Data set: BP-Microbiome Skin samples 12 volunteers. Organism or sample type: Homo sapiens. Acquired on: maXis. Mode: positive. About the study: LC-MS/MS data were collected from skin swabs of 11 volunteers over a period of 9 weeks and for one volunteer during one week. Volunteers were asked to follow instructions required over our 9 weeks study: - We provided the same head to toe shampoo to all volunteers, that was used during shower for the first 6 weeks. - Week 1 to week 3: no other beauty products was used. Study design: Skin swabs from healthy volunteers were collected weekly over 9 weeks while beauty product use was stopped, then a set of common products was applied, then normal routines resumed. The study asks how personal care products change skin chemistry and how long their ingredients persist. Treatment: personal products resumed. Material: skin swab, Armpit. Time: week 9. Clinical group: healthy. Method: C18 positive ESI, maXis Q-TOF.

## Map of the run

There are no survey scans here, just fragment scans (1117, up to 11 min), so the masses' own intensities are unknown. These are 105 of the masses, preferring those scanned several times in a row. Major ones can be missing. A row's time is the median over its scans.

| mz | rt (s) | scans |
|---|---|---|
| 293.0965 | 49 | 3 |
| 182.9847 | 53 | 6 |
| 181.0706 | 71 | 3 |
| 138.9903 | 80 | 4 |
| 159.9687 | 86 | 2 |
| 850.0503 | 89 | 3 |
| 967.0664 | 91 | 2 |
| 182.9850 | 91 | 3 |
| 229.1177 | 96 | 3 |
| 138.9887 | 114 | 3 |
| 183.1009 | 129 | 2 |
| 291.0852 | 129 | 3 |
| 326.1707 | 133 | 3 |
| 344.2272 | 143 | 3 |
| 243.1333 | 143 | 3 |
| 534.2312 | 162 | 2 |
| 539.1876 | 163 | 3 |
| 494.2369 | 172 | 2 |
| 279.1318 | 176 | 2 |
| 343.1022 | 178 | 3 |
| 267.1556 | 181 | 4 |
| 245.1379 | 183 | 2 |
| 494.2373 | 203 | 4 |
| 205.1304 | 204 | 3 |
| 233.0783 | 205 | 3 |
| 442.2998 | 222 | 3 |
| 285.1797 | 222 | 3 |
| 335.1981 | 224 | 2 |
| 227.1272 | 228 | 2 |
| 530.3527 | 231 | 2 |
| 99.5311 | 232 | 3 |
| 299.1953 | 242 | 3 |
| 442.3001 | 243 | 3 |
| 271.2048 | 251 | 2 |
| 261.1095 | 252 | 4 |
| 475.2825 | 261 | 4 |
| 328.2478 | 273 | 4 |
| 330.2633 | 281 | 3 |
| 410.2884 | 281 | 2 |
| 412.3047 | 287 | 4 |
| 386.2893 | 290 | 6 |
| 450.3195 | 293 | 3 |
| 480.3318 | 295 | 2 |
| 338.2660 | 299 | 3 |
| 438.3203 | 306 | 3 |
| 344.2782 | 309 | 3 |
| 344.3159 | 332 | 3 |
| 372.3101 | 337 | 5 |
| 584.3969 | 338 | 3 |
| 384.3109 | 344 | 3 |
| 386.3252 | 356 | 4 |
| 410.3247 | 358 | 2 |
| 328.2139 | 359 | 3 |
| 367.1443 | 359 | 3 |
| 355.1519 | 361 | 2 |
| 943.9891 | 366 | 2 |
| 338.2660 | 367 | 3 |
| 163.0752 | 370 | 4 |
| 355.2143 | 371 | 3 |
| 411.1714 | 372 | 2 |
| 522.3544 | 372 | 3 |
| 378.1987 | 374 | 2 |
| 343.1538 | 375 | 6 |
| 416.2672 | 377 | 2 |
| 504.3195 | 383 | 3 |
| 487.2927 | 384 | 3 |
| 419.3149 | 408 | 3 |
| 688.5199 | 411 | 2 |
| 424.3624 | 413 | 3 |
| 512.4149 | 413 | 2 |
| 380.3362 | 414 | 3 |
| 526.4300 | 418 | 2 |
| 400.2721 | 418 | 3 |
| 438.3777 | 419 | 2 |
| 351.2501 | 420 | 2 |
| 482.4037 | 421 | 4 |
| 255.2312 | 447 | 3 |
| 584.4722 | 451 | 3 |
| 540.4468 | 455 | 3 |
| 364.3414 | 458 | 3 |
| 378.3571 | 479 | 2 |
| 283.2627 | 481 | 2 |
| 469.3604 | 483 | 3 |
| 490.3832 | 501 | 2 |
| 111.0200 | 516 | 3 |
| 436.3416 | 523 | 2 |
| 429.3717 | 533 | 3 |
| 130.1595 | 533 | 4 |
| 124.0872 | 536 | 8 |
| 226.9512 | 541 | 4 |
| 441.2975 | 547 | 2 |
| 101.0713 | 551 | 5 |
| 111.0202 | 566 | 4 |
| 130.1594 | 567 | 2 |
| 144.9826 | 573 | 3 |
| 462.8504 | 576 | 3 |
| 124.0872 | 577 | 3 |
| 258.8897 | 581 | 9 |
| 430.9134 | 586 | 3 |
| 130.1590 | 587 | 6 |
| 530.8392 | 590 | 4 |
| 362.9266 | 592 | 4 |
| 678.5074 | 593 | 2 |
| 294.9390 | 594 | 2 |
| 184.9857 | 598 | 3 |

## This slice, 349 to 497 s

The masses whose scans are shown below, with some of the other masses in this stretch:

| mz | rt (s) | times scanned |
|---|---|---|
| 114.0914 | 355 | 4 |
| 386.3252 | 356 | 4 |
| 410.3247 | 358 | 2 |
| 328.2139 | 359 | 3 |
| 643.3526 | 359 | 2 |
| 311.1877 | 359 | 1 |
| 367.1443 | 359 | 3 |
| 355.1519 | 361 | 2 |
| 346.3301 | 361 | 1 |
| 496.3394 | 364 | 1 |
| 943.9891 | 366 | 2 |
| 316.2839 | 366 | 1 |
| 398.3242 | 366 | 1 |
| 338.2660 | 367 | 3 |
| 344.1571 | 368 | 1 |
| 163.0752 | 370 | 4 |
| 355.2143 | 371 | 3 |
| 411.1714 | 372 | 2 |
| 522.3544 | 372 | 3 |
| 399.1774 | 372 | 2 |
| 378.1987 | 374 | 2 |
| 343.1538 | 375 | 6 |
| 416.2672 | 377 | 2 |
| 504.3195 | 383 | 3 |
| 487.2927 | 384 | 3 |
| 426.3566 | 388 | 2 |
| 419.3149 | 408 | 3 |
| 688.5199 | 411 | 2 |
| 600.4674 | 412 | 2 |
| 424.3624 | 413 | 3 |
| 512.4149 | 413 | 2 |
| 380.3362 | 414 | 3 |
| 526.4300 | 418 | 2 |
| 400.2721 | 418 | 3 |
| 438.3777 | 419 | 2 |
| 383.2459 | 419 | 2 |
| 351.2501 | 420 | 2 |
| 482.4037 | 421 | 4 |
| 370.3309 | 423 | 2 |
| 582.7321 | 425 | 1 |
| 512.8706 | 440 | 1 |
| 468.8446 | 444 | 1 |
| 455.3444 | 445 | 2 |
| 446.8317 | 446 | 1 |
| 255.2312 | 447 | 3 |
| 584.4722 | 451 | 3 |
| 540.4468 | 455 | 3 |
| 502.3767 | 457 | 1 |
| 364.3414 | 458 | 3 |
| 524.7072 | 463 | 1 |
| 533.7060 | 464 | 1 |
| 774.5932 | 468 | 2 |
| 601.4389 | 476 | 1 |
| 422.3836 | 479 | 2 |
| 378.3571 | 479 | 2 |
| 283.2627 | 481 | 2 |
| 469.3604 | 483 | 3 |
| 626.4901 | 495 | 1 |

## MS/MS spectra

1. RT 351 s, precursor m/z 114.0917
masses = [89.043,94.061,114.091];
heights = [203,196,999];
Ion formula C6H12NO+; adduct and structure open. This scan alone may not settle the call.

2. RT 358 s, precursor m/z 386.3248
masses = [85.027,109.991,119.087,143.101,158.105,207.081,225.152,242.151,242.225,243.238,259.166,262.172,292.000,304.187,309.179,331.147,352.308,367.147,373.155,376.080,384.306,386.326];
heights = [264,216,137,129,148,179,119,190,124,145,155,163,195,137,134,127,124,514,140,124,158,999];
Tentative composition C22H44NO4+. This scan alone may not settle the call. Some main peaks are unassigned, so the spectrum may be mixed.

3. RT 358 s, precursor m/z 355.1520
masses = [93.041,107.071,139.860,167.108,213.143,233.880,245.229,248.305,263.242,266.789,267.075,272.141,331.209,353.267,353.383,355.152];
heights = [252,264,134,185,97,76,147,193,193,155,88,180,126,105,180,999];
Tentative composition C21H23O5+. This spectrum alone may not be enough to confirm it.

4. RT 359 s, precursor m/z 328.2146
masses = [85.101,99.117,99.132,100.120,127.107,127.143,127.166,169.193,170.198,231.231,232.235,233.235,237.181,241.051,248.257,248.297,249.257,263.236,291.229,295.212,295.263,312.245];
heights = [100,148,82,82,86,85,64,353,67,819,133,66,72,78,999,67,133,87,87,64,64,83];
Precursor loses SO3 to 248.257. Fragments with one fitting formula: 99.117 C7H15+, 85.101 C6H13+.

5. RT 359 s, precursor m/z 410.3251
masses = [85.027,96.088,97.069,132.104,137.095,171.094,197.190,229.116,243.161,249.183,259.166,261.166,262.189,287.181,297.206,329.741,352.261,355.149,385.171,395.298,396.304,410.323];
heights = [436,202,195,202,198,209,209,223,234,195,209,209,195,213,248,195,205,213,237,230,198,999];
Tentative composition C24H44NO4+. This scan alone may not settle the call. Some main peaks are unassigned, so the spectrum may be mixed.

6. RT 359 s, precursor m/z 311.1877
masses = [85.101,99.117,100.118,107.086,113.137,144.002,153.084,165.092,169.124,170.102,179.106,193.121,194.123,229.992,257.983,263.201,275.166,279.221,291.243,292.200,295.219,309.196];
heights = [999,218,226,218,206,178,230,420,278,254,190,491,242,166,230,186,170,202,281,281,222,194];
Ranked ion formulas (unconfirmed): C16H28N2O2P+ 0.12. Precursor loses 2 H2O to 275.166. Fragments with one fitting formula: 170.102 C6H12N5O+, 169.124 C10H17O2+, 107.086 C8H11+, 99.117 C7H15+, 85.101 C6H13+.

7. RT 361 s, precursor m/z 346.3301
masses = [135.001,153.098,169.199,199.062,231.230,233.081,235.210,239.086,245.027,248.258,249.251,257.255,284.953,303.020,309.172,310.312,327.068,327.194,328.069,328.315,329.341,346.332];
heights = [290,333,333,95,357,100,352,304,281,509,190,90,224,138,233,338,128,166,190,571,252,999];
Tentative composition C20H44NO3+. This scan alone may not settle the call. Some main peaks are unassigned, so the spectrum may be mixed.

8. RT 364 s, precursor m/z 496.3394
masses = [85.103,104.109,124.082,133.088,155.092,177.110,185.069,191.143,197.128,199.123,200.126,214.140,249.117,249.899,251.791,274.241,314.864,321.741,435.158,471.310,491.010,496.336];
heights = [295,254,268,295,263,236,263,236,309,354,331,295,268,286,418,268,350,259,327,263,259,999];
Ion formula C24H51NO7P+; adduct and structure open. This scan alone may not settle the call. Some main peaks are unassigned, so the spectrum may be mixed.

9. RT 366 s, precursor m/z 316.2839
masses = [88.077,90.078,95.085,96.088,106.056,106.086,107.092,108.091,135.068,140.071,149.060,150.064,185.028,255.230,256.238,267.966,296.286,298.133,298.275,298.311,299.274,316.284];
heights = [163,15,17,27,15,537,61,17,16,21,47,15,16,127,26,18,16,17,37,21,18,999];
[M+H]+ of C18H37NO3; probably N,N-bis(2-hydroxyethyl)tetradecanamide, CCCCCCCCCCCCCC(=O)N(CCO)CCO or a near isomer. Class: Fatty Acyls.
Peaks: 88.077 C4H10NO+; 106.086 C4H12NO2+; 255.230 C16H31O2+ loss of C2H7NO; 298.275 C18H36NO2+ loss of H2O; 316.284 C18H38NO3+ precursor

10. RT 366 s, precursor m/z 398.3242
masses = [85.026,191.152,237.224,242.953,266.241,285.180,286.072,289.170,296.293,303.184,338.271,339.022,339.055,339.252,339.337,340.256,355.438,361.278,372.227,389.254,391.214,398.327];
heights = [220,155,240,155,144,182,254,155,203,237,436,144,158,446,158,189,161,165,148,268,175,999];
Tentative composition C23H44NO4+. This scan alone may not settle the call. Some main peaks are unassigned, so the spectrum may be mixed.

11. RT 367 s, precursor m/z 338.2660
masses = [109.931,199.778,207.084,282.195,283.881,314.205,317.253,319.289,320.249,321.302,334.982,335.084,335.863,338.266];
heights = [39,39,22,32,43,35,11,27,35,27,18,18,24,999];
Comes out with scan 9, and together they fit one molecule, C18H37NO3, as [M+H]+ there and [M+Na]+ here. The ion is then C18H37NNaO3+.

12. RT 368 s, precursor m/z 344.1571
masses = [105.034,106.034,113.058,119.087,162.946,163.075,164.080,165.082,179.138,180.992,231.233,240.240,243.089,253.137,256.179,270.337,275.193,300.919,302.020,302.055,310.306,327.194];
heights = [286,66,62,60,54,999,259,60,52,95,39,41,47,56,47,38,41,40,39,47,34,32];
Tentatively Di(propylene glycol) dibenzoate, CC(COCC(C)OC(=O)c1ccccc1)OC(=O)c1ccccc1 (C20H22O5, [M+H]+). Class: Benzene and substituted derivatives. What was isolated is the M+1 isotope of that ion.

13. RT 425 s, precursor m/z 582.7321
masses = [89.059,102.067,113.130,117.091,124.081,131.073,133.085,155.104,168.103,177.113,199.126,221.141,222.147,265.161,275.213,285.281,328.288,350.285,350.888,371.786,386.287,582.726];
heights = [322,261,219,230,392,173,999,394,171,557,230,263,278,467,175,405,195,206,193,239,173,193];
Fragments with one fitting formula: 89.059 C4H9O2+.

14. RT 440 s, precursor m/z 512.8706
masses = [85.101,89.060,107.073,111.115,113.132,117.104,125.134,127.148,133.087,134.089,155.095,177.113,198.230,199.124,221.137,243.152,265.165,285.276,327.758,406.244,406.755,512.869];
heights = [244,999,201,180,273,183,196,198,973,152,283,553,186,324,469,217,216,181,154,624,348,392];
Fragments with one fitting formula: 127.148 C9H19+, 113.132 C8H17+, 89.060 C4H9O2+, 85.101 C6H13+.

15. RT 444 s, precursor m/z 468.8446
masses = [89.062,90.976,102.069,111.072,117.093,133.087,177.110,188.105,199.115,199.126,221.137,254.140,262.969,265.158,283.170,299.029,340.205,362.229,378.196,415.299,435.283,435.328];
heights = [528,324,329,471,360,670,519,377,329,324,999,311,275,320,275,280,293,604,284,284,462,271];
Not annotated.

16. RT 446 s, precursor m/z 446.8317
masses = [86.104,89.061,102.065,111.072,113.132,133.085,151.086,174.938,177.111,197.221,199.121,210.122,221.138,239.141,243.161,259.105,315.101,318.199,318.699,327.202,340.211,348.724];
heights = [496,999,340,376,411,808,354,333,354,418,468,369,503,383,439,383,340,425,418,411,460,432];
Fragments with one fitting formula: 113.132 C8H17+, 102.065 C3H8N3O+.

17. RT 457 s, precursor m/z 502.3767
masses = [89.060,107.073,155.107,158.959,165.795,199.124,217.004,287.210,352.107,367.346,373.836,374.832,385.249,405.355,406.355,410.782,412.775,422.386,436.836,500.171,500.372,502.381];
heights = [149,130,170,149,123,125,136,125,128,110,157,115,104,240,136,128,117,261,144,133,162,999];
Fragments with one fitting formula: 155.107 C9H15O2+, 89.060 C4H9O2+.

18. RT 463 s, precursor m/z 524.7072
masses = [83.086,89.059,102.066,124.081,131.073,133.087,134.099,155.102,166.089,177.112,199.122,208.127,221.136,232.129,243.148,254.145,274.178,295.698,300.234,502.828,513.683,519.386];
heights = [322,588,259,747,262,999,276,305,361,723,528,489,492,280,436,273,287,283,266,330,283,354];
Fragments with one fitting formula: 89.059 C4H9O2+, 83.086 C6H11+.

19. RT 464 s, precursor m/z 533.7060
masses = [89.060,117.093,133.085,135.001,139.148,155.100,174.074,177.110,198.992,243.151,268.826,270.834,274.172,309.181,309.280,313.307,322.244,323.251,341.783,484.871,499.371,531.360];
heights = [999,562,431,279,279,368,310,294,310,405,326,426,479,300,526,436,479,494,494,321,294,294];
Fragments with one fitting formula: 139.148 C10H19+, 89.060 C4H9O2+.

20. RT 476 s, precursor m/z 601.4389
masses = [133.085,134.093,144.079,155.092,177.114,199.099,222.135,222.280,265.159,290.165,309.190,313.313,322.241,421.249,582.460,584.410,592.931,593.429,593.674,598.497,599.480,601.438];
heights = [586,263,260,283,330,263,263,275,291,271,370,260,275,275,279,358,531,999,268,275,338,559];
Precursor loses NH3 to 584.410.

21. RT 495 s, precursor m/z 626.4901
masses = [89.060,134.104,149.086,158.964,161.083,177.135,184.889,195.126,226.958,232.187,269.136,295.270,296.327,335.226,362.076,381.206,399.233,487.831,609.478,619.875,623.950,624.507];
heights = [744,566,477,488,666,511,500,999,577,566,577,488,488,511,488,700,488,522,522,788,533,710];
Fragments with one fitting formula: 89.060 C4H9O2+.

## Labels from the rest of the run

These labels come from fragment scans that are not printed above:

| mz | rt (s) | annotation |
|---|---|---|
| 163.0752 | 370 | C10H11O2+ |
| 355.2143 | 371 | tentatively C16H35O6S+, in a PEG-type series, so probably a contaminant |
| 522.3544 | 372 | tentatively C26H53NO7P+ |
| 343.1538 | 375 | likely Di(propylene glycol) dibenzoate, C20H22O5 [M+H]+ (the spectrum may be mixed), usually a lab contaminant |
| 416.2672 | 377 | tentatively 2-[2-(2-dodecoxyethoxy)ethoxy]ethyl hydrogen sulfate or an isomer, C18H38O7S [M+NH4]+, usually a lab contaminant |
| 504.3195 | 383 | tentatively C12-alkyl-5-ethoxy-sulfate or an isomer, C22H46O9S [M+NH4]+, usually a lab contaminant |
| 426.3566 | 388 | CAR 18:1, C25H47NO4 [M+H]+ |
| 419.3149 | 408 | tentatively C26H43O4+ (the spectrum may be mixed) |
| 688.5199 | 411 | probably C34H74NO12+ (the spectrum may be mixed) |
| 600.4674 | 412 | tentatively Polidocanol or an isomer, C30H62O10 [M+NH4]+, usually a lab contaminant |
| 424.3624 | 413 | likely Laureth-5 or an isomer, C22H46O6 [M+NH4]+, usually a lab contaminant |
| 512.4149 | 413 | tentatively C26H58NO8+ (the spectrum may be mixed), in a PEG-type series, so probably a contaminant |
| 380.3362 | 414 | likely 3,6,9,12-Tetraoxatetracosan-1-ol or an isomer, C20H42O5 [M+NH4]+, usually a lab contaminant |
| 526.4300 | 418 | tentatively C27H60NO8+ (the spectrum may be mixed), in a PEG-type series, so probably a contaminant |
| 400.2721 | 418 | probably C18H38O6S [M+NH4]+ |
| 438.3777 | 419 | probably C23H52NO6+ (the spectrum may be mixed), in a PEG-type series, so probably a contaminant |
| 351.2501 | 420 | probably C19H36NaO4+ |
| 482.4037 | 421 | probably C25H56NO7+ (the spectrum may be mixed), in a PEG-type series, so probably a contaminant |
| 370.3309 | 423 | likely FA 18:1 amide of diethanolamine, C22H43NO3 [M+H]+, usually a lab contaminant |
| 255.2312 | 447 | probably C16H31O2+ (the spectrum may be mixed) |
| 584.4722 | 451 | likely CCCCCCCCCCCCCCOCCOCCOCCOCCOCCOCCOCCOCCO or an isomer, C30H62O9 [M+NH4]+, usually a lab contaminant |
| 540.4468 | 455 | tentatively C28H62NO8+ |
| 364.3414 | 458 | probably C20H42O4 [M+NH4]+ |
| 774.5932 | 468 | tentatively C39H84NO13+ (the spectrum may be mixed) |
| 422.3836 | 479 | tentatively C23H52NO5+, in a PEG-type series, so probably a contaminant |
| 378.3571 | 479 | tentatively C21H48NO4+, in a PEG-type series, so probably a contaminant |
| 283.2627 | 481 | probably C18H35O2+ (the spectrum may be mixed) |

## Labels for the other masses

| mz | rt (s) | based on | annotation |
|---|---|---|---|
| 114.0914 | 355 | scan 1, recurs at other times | probably C6H12NO+ (perhaps background, or a peak's tail) |
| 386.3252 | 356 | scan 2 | tentatively C22H44NO4+ (the spectrum may be mixed) |
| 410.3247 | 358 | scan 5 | tentatively C24H44NO4+ (the spectrum may be mixed) |
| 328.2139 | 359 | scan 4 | unknown |
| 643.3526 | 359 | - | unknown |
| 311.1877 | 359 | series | probably an ethoxylated polymer, one of a series 44.026 Da apart in neutral mass |
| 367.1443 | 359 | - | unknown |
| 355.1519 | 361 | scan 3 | tentatively C21H23O5+ |
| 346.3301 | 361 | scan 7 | tentatively C20H44NO3+ (the spectrum may be mixed) |
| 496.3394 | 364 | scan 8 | probably C24H51NO7P+ (the spectrum may be mixed) |
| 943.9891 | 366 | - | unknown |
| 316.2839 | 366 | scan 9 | likely N,N-bis(2-hydroxyethyl)tetradecanamide or an isomer, C18H37NO3 [M+H]+, usually a lab contaminant |
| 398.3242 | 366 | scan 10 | tentatively C23H44NO4+ (the spectrum may be mixed) |
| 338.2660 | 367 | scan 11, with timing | probably [M+Na]+ of the molecule that gives 316.2839 (likely N,N-bis(2-hydroxyethyl)tetradecanamide or an isomer), usually a lab contaminant |
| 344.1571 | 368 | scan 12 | perhaps an isotope peak of C20H23O5+ |
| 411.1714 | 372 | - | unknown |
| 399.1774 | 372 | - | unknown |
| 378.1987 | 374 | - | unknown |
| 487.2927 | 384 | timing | probably [M+H]+ of the molecule that gives 504.3195 (tentatively C12-alkyl-5-ethoxy-sulfate or an isomer), usually a lab contaminant |
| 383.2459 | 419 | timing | probably [M+H]+ of the molecule that gives 400.2721 (C18H38O6S) |
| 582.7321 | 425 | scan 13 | unknown |
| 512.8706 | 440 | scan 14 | unknown |
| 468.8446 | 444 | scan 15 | unknown |
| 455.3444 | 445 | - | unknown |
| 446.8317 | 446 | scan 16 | unknown |
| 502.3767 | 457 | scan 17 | unknown |
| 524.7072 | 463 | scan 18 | unknown |
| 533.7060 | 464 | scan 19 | unknown |
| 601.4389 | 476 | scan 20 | unknown |
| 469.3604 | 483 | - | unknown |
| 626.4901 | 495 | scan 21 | unknown |

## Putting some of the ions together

- At 366 s, 2 masses probably come from one molecule, likely N,N-bis(2-hydroxyethyl)tetradecanamide or an isomer (C18H37NO3), usually a lab contaminant: 316.2839 [M+H]+ and 338.2660 [M+Na]+.
- At 383 s, 2 masses probably come from one molecule, tentatively C12-alkyl-5-ethoxy-sulfate or an isomer (C22H46O9S), usually a lab contaminant: 504.3195 [M+NH4]+ and 487.2927 [M+H]+.
- At 418 s, 2 masses probably come from one molecule, C18H38O6S: 400.2721 [M+NH4]+ and 383.2459 [M+H]+.